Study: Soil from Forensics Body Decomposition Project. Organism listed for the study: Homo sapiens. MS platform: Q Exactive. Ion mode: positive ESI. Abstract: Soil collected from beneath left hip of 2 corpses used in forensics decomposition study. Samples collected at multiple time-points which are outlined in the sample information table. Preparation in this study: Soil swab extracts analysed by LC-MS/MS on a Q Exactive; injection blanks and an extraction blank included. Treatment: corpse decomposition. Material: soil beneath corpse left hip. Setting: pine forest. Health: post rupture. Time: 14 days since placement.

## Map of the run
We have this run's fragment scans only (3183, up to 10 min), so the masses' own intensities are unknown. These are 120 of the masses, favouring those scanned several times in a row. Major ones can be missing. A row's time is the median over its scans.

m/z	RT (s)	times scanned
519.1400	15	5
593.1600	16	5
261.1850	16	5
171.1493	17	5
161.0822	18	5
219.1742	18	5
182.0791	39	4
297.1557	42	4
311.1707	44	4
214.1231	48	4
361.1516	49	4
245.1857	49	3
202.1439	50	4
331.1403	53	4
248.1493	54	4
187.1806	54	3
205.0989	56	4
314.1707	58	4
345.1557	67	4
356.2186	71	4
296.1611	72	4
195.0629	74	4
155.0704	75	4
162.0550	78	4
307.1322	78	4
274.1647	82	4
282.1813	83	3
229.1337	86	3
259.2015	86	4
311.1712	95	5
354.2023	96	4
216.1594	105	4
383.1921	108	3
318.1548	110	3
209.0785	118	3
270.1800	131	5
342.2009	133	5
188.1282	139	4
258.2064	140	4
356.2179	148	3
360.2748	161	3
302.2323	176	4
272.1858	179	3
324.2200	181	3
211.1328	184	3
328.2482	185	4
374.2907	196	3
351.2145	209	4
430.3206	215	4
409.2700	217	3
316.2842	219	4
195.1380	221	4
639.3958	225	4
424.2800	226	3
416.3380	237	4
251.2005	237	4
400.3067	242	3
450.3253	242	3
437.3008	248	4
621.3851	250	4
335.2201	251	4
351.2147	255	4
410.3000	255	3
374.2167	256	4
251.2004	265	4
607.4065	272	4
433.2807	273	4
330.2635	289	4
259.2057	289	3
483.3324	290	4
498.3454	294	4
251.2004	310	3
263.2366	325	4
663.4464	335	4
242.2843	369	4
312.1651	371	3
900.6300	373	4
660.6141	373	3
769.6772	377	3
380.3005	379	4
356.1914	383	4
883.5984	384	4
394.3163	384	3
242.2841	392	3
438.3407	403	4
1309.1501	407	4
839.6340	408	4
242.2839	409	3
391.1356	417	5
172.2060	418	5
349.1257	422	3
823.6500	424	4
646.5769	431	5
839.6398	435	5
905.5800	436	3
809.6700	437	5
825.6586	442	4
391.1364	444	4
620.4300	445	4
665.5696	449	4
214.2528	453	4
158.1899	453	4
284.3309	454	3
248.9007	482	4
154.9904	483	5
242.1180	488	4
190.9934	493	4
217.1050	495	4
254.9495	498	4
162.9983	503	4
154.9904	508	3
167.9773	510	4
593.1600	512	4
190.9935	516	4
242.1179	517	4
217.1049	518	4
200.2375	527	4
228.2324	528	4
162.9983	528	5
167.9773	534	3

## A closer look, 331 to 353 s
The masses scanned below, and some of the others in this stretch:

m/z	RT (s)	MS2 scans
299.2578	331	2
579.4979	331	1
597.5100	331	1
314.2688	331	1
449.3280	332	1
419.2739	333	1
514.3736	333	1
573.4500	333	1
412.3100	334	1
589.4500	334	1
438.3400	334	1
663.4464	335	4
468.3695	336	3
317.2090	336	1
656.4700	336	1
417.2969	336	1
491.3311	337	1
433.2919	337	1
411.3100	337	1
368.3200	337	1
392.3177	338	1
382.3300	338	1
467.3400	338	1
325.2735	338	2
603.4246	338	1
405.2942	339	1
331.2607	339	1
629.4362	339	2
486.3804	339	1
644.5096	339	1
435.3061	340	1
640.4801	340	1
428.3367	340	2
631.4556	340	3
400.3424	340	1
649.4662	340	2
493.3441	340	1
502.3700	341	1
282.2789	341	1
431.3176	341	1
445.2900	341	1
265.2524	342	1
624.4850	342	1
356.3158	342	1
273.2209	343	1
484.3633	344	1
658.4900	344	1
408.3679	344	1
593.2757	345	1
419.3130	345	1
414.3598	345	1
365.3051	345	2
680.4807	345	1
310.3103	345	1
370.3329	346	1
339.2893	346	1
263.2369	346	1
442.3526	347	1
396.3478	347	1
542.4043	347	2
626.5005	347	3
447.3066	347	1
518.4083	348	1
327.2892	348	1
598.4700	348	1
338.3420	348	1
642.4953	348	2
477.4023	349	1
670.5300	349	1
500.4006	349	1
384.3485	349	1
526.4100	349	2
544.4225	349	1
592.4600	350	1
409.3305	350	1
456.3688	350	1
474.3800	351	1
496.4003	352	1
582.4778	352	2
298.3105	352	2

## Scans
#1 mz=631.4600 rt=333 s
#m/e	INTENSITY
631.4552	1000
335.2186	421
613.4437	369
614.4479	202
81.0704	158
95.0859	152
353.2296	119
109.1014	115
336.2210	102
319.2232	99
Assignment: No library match. No formula scored well. Low-mass fragments fit 109.1014 C8H13+, 95.0859 C7H11+, 81.0704 C6H9+.

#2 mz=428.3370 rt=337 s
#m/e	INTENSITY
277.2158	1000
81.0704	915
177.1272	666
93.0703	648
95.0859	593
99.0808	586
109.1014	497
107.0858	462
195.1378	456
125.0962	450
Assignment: Ion formula C24H46NO5+; adduct and structure open.
Peak assignments: 81.0704 = C6H9+ | 93.0703 = C7H9+ | 95.0859 = C7H11+ | 99.0808 = C6H11O+ | 107.0858 = C8H11+ | 109.1014 = C8H13+ | 177.1272 = C12H17O+ | 195.1378 = C12H19O2+

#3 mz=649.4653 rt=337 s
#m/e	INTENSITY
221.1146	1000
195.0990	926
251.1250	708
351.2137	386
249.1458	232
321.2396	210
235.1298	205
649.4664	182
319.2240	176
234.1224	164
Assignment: Best ion formula, uncertain: C36H66NaO8+. This ion alone may not settle the call.
Peak assignments: 195.0990 = C9H16NaO3+ | 221.1146 = C11H18NaO3+ | 249.1458 = C13H22NaO3+ | 251.1250 = C12H20NaO4+ | 319.2240 = C18H32NaO3+ | 321.2396 = C18H34NaO3+ | 351.2137 = C18H32NaO5+ | 649.4664 = precursor

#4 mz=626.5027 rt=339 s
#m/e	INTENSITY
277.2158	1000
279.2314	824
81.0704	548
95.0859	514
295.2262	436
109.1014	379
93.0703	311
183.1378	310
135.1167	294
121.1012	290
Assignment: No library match. No formula scored well. Low-mass fragments fit 135.1167 C10H15+, 109.1014 C8H13+, 95.0859 C7H11+, 93.0703 C7H9+, 81.0704 C6H9+.

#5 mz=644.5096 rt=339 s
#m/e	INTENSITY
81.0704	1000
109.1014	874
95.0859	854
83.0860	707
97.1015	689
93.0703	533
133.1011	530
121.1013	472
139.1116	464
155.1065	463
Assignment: Best ion formula, uncertain: C36H70NO8+.
Peak assignments: 81.0704 = C6H9+ | 83.0860 = C6H11+ | 93.0703 = C7H9+ | 95.0859 = C7H11+ | 97.1015 = C7H13+ | 109.1014 = C8H13+ | 139.1116 = C9H15O+ | 155.1065 = C9H15O2+

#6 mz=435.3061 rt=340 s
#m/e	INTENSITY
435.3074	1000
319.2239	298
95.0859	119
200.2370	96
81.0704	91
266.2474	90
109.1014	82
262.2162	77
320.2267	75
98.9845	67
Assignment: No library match. Ranked ion formulas (unconfirmed): C21H43N2O7+, score 0.24. Low-mass fragments fit 109.1014 C8H13+, 95.0859 C7H11+, 81.0704 C6H9+.

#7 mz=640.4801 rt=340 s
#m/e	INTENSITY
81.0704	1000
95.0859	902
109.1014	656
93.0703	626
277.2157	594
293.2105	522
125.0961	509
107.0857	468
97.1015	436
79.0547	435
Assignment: C36H66NO8+; most likely C36H62O8 as [M+NH4]+. No structure assigned.
Peak assignments: 79.0547 = C6H7+ | 81.0704 = C6H9+ | 93.0703 = C7H9+ | 95.0859 = C7H11+ | 97.1015 = C7H13+ | 107.0857 = C8H11+ | 109.1014 = C8H13+ | 277.2157 = C18H29O2+ | 293.2105 = C18H29O3+

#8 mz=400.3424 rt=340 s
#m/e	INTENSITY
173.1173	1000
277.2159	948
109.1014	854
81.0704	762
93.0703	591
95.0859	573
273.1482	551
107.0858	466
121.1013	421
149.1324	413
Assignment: Best ion formula, uncertain: C23H46NO4+. This ion alone may not settle the call.
Peak assignments: 81.0704 = C6H9+ | 93.0703 = C7H9+ | 95.0859 = C7H11+ | 107.0858 = C8H11+ | 109.1014 = C8H13+ | 149.1324 = C11H17+ | 173.1173 = C9H17O3+

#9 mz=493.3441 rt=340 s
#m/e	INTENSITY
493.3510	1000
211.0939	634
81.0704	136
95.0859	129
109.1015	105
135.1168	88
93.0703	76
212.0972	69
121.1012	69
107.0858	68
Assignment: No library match. No formula scored well. Low-mass fragments fit 135.1168 C10H15+, 109.1015 C8H13+, 107.0858 C8H11+, 95.0859 C7H11+, 93.0703 C7H9+, 81.0704 C6H9+.

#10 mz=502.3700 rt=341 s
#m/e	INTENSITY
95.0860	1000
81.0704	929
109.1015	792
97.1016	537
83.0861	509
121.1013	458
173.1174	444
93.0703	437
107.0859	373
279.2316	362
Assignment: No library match. No formula scored well. Low-mass fragments fit 173.1174 C9H17O3+, 109.1015 C8H13+, 107.0859 C8H11+, 97.1016 C7H13+, 95.0860 C7H11+, 93.0703 C7H9+, 83.0861 C6H11+, 81.0704 C6H9+.

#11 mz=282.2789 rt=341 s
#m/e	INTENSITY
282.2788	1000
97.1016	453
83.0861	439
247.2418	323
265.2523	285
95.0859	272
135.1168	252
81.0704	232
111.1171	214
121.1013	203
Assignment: A weak lead: FA 18:1 amide, C18H35NO, [M+H]+.
Peak assignments: 81.0704 = C6H9+ | 83.0861 = C6H11+ (C12H25NO lost) | 95.0859 = C7H11+ (C11H25NO lost) | 97.1016 = C7H13+ (C11H23NO lost) | 111.1171 = C8H15+ (C10H21NO lost) | 135.1168 = C10H15+ | 247.2418 = C18H31+ (H2O + NH3 lost) | 265.2523 = C18H33O+ (NH3 lost) | 282.2788 = precursor

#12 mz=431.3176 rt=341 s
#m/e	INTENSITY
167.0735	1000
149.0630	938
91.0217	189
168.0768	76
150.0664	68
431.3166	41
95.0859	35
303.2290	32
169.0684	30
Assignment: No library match. Ranked ion formulas (unconfirmed): C24H47O4S+, score 0.10.

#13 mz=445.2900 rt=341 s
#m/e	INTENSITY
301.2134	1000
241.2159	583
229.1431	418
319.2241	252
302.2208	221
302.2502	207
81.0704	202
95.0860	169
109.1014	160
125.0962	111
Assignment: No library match. Ranked ion formulas (unconfirmed): C22H41N2O7+, score 0.45. Low-mass fragments fit 109.1014 C8H13+, 95.0860 C7H11+, 81.0704 C6H9+.

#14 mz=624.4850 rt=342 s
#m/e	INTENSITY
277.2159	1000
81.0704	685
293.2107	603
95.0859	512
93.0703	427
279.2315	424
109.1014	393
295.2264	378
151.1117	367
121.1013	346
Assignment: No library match. Ranked ion formulas (unconfirmed): C36H66NO7+, score 0.36. Low-mass fragments fit 151.1117 C10H15O+, 109.1014 C8H13+, 95.0859 C7H11+, 93.0703 C7H9+, 81.0704 C6H9+.

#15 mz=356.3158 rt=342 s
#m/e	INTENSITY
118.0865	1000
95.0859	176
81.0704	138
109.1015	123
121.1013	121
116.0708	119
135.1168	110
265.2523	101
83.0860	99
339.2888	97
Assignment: Ion formula C21H42NO3+; adduct and structure open.
Peak assignments: 81.0704 = C6H9+ | 83.0860 = C6H11+ | 95.0859 = C7H11+ | 109.1015 = C8H13+ | 116.0708 = C5H10NO2+ | 118.0865 = C5H12NO2+ | 135.1168 = C10H15+ | 265.2523 = C18H33O+ (C3H9NO2 lost) | 339.2888 = C21H39O3+ (NH3 lost)

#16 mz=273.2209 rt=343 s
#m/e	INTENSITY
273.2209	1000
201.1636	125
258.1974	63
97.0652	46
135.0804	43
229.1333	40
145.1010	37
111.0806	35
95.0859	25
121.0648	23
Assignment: C19H29O+; most likely C19H28O as [M+H]+. No structure assigned.
Peak assignments: 95.0859 = C7H11+ (C12H18O lost) | 97.0652 = C6H9O+ (C13H20 lost) | 111.0806 = C7H11O+ (C12H18 lost) | 121.0648 = C8H9O+ (C11H20 lost) | 135.0804 = C9H11O+ (C10H18 lost) | 145.1010 = C11H13+ (C8H16O lost) | 201.1636 = C15H21+ (C4H8O lost) | 258.1974 = C18H26O+• | 273.2209 = precursor

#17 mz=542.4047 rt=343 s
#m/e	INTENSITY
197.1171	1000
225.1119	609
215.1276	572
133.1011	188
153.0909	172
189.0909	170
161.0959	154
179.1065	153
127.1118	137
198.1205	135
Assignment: Best ion formula, uncertain: C30H56NO7+.
Peak assignments: 127.1118 = C8H15O+ | 153.0909 = C9H13O2+ | 161.0959 = C11H13O+ | 179.1065 = C11H15O2+ | 189.0909 = C12H13O2+ | 197.1171 = C11H17O3+ | 215.1276 = C11H19O4+ | 225.1119 = C12H17O4+

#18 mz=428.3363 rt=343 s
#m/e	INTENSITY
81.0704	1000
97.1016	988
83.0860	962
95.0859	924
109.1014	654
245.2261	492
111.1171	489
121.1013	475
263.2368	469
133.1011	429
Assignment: Best ion formula, uncertain: C24H46NO5+.
Peak assignments: 81.0704 = C6H9+ | 83.0860 = C6H11+ | 95.0859 = C7H11+ | 97.1016 = C7H13+ | 109.1014 = C8H13+ | 111.1171 = C8H15+ | 263.2368 = C18H31O+ (C6H15NO4 lost)

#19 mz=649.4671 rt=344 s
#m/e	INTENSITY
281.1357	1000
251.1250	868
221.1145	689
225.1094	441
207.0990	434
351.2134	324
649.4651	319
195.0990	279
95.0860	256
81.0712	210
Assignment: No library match. No formula scored well. Low-mass fragments fit 95.0860 C7H11+.

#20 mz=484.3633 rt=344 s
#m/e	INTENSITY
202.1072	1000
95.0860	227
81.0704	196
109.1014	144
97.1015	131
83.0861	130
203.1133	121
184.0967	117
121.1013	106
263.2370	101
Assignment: C27H50NO6+; most likely C27H49NO6 as [M+H]+. No structure assigned.
Peak assignments: 81.0704 = C6H9+ | 83.0861 = C6H11+ | 95.0860 = C7H11+ | 97.1015 = C7H13+ | 109.1014 = C8H13+ | 184.0967 = C9H14NO3+ | 202.1072 = C9H16NO4+ | 263.2370 = C18H31O+

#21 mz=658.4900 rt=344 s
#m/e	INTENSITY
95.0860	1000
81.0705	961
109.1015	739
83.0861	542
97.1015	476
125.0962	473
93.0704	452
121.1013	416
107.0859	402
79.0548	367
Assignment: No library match. Ranked ion formulas (unconfirmed): C36H68NO9+, score 0.43. Low-mass fragments fit 109.1015 C8H13+, 107.0859 C8H11+, 97.1015 C7H13+, 95.0860 C7H11+, 93.0704 C7H9+, 83.0861 C6H11+, 81.0705 C6H9+, 79.0548 C6H7+.

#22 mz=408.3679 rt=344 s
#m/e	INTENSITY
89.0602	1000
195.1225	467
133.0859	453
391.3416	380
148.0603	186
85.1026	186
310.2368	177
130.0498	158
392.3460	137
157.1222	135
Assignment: Tentatively 2-[2-[2-(2-tetradecoxyethoxy)ethoxy]ethoxy]ethanol, CCCCCCCCCCCCCCOCCOCCOCCOCCO or a related isomer (C22H46O5, [M+NH4]+). Class: Organooxygen compounds.
Peak assignments: 157.1222 = C9H17O2+ | 195.1225 = C8H19O5+ | 391.3416 = C22H47O5+ (NH3 lost)

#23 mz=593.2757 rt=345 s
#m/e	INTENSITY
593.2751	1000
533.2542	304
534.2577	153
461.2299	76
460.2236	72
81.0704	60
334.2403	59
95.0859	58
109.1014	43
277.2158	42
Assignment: Best ion formula, uncertain: C35H37N4O5+.
Peak assignments: 81.0704 = C6H9+ | 95.0859 = C7H11+ | 109.1014 = C8H13+ | 334.2403 = C23H30N2+• | 460.2236 = C27H30N3O4+ (C8H7NO lost) | 461.2299 = C27H31N3O4+• | 533.2542 = C33H33N4O3+ (C2H4O2 lost) | 593.2751 = precursor

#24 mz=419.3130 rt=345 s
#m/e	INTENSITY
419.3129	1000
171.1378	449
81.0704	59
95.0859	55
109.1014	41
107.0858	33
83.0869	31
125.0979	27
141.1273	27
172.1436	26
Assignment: Best ion formula, uncertain: C24H44NaO4+.
Peak assignments: 81.0704 = C6H9+ | 95.0859 = C7H11+ | 107.0858 = C8H11+ | 109.1014 = C8H13+ | 141.1273 = C9H17O+ | 171.1378 = C10H19O2+ | 419.3129 = precursor

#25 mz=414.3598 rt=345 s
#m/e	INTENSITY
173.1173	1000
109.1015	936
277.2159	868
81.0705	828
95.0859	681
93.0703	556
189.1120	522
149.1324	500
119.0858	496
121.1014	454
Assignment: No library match. No formula scored well. Low-mass fragments fit 173.1173 C9H17O3+, 149.1324 C11H17+, 119.0858 C9H11+, 109.1015 C8H13+, 95.0859 C7H11+, 93.0703 C7H9+, 81.0705 C6H9+.

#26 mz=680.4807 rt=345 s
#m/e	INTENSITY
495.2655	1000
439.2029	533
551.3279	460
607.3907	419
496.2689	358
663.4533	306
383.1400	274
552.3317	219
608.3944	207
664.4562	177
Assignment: [M+NH4]+ of C42H63O4P, probably Tris(2,4-di-tert-butylphenyl)phosphate, CC(C)(C)c1ccc(OP(=O)(Oc2ccc(C(C)(C)C)cc2C(C)(C)C)Oc2ccc(C(C)(C)C)cc2C(C)(C)C)c(C(C)(C)C)c1.
Candidates for C42H63O4P [M+NH4]+, with the chance of each: Tris(2,4-di-tert-butylphenyl)phosphate, CC(C)(C)c1ccc(OP(=O)(Oc2ccc(C(C)(C)C)cc2C(C)(C)C)Oc2ccc(C(C)(C)C)cc2C(C)(C)C)c(C(C)(C)C)c1 (83%) | not listed (17%)
Peak assignments: 383.1400 = C22H24O4P+ | 439.2029 = C26H32O4P+ | 495.2655 = C30H40O4P+ (C12H27N lost) | 551.3279 = C34H48O4P+ (C8H19N lost) | 607.3907 = C38H56O4P+ (C4H11N lost) | 663.4533 = C42H64O4P+ (NH3 lost)

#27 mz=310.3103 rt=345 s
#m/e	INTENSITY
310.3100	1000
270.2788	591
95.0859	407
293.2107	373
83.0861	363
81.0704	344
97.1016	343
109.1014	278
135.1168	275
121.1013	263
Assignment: Best ion formula, uncertain: C20H40NO+.
Peak assignments: 81.0704 = C6H9+ | 83.0861 = C6H11+ | 95.0859 = C7H11+ | 97.1016 = C7H13+ | 109.1014 = C8H13+ | 135.1168 = C10H15+ | 270.2788 = C17H36NO+ (C3H4 lost) | 310.3100 = precursor

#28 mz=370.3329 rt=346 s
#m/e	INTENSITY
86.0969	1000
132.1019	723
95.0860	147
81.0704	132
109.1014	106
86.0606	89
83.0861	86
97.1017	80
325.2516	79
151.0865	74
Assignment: C22H44NO3+; most likely C22H43NO3 as [M+H]+. No structure assigned.
Peak assignments: 81.0704 = C6H9+ | 83.0861 = C6H11+ | 86.0606 = C4H8NO+ | 86.0969 = C5H12N+ | 95.0860 = C7H11+ | 97.1017 = C7H13+ | 109.1014 = C8H13+ | 132.1019 = C6H14NO2+

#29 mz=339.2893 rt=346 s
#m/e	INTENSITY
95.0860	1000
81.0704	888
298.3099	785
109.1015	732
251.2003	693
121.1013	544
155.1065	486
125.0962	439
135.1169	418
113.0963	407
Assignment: Ion formula C21H39O3+; adduct and structure open.
Peak assignments: 81.0704 = C6H9+ | 95.0860 = C7H11+ | 109.1015 = C8H13+ | 113.0963 = C7H13O+ | 135.1169 = C10H15+ | 155.1065 = C9H15O2+ (C12H24O lost) | 251.2003 = C16H27O2+ (C5H12O lost)

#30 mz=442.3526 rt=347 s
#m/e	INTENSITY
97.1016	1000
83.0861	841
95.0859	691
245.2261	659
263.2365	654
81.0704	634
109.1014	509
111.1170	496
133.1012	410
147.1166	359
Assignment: Precursor ion composition C25H48NO5+; no structure assigned.
Peak assignments: 81.0704 = C6H9+ | 83.0861 = C6H11+ | 95.0859 = C7H11+ | 97.1016 = C7H13+ | 109.1014 = C8H13+ | 111.1170 = C8H15+ | 147.1166 = C11H15+ | 263.2365 = C18H31O+ (C7H17NO4 lost)

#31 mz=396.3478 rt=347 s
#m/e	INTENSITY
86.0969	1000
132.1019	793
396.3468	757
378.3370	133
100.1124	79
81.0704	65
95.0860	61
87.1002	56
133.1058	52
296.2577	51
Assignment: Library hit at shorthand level: FA 18:1 amide of leucine | C24H45NO3 | [M+H]+. Double-bond position and branching are not determined.
Peak assignments: 81.0704 = C6H9+ | 86.0969 = C5H12N+ | 95.0860 = C7H11+ | 132.1019 = C6H14NO2+ | 396.3468 = precursor

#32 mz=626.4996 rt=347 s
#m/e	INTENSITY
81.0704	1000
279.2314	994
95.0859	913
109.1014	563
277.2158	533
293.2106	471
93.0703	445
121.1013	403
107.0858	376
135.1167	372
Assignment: C36H68NO7+; most likely C36H64O7 as [M+NH4]+. No structure assigned.
Peak assignments: 81.0704 = C6H9+ | 93.0703 = C7H9+ | 95.0859 = C7H11+ | 107.0858 = C8H11+ | 109.1014 = C8H13+ | 135.1167 = C10H15+ | 277.2158 = C18H29O2+ | 279.2314 = C18H31O2+ | 293.2106 = C18H29O3+

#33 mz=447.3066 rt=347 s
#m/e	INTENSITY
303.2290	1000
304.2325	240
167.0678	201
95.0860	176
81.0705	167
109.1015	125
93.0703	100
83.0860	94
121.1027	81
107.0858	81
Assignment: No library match. No formula scored well. Low-mass fragments fit 109.1015 C8H13+, 107.0858 C8H11+, 95.0860 C7H11+, 93.0703 C7H9+, 83.0860 C6H11+, 81.0705 C6H9+.

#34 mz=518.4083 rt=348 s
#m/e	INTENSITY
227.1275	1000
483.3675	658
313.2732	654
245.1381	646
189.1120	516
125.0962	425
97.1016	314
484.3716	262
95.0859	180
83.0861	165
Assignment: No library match. No formula scored well. Low-mass fragments fit 97.1016 C7H13+, 95.0859 C7H11+, 83.0861 C6H11+.

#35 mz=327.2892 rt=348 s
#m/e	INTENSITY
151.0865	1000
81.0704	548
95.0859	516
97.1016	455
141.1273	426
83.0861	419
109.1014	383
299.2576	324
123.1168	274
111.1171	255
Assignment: C20H39O3+; most likely C20H38O3 as [M+H]+. No structure assigned.
Candidates for C20H38O3 [M+H]+, with the chance of each: ethyl 8-(3-octyloxiran-2-yl)octanoate, CCCCCCCCC1OC1CCCCCCCC(=O)OCC (14%) | not listed (86%)
Peak assignments: 81.0704 = C6H9+ | 83.0861 = C6H11+ | 95.0859 = C7H11+ | 97.1016 = C7H13+ | 109.1014 = C8H13+ | 111.1171 = C8H15+ | 123.1168 = C9H15+ | 141.1273 = C9H17O+ (C11H22O2 lost) | 299.2576 = C18H35O3+ (C2H4 lost)

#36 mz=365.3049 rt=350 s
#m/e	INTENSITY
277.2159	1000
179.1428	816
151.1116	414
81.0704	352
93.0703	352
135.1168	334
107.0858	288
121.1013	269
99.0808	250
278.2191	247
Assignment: Best ion formula, uncertain: C23H41O3+.
Peak assignments: 81.0704 = C6H9+ | 93.0703 = C7H9+ | 99.0808 = C6H11O+ | 107.0858 = C8H11+ | 135.1168 = C10H15+ | 151.1116 = C10H15O+ | 179.1428 = C12H19O+ (C11H22O2 lost) | 277.2159 = C18H29O2+ (C5H12O lost)

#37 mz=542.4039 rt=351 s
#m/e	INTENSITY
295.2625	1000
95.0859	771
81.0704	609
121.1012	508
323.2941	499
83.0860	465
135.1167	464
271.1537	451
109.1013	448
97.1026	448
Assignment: Best ion formula, uncertain: C30H56NO7+. The call may need more than this one scan.
Peak assignments: 81.0704 = C6H9+ | 83.0860 = C6H11+ | 95.0859 = C7H11+ | 109.1013 = C8H13+ | 135.1167 = C10H15+ | 271.1537 = C14H23O5+ | 295.2625 = C19H35O2+ | 323.2941 = C21H39O2+

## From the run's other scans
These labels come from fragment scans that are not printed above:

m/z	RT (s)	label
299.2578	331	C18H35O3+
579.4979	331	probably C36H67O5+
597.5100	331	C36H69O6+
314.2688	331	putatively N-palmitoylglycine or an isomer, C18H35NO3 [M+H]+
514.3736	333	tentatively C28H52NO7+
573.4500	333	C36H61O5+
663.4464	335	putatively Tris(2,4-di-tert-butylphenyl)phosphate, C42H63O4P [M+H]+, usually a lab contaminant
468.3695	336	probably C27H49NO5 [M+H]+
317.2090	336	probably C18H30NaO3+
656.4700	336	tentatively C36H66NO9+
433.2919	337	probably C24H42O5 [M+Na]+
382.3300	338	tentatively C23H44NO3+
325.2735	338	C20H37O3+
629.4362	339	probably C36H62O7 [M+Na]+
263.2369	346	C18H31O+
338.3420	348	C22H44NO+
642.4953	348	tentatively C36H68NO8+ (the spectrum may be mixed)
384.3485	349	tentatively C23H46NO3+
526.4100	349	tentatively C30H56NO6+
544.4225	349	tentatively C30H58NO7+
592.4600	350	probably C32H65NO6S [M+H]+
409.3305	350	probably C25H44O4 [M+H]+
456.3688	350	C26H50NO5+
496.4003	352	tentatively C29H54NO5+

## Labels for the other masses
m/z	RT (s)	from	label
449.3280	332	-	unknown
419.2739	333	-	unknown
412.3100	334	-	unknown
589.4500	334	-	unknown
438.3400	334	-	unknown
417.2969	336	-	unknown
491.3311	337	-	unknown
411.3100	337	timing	probably [M+H]+ of the molecule that gives 433.2919 (C24H42O5)
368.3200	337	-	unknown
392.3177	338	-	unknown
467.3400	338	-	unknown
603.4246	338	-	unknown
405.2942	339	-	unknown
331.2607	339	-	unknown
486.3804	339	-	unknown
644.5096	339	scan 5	tentatively C36H70NO8+
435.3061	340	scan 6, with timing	probably [M+2Na-H]+ of the molecule that gives 408.3679 (C22H46O5), usually a lab contaminant
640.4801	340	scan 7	probably C36H62O8 [M+NH4]+
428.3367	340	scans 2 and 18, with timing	probably [M+NH4]+ of the molecule that gives 433.2919 (C24H42O5)
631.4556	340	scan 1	unknown
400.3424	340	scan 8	tentatively C23H46NO4+
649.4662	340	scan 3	tentatively C36H66NaO8+
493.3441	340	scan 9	unknown
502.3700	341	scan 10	unknown
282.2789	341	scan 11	tentatively FA 18:1 amide, C18H35NO [M+H]+, usually a lab contaminant
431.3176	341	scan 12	unknown
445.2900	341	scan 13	unknown
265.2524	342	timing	probably [M+H-NH3]+ of the molecule that gives 282.2789 (tentatively FA 18:1 amide), usually a lab contaminant
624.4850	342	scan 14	unknown
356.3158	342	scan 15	C21H42NO3+
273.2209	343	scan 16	probably C19H28O [M+H]+
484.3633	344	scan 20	probably C27H49NO6 [M+H]+
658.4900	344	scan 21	unknown
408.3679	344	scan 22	tentatively 2-[2-[2-(2-tetradecoxyethoxy)ethoxy]ethoxy]ethanol or an isomer, C22H46O5 [M+NH4]+, usually a lab contaminant
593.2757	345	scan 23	tentatively C35H37N4O5+
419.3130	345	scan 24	tentatively C24H44NaO4+
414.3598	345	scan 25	unknown
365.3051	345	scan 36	tentatively C23H41O3+
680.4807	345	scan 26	likely Tris(2,4-di-tert-butylphenyl)phosphate, C42H63O4P [M+NH4]+, usually a lab contaminant
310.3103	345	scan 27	tentatively C20H40NO+
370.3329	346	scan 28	probably C22H43NO3 [M+H]+
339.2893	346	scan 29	C21H39O3+
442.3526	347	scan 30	C25H48NO5+
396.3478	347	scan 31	putatively FA 18:1 amide of leucine, C24H45NO3 [M+H]+
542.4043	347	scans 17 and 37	tentatively C30H56NO7+
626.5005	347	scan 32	probably C36H64O7 [M+NH4]+
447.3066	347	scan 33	unknown
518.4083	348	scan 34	unknown
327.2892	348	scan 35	probably C20H38O3 [M+H]+
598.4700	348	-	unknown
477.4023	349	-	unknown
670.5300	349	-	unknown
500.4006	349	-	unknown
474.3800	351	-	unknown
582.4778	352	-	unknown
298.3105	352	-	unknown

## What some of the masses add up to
- At 337 s, 3 masses probably come from one molecule, C24H42O5: 433.2919 [M+Na]+, 411.3100 [M+H]+ and 428.3367 [M+NH4]+.
- At 341 s, 2 masses probably come from one molecule, tentatively FA 18:1 amide (C18H35NO), usually a lab contaminant: 282.2789 [M+H]+ and 265.2524 [M+H-NH3]+.
- At 344 s, 2 masses probably come from one molecule, tentatively 2-[2-[2-(2-tetradecoxyethoxy)ethoxy]ethoxy]ethanol or an isomer (C22H46O5), usually a lab contaminant: 408.3679 [M+NH4]+ and 435.3061 [M+2Na-H]+.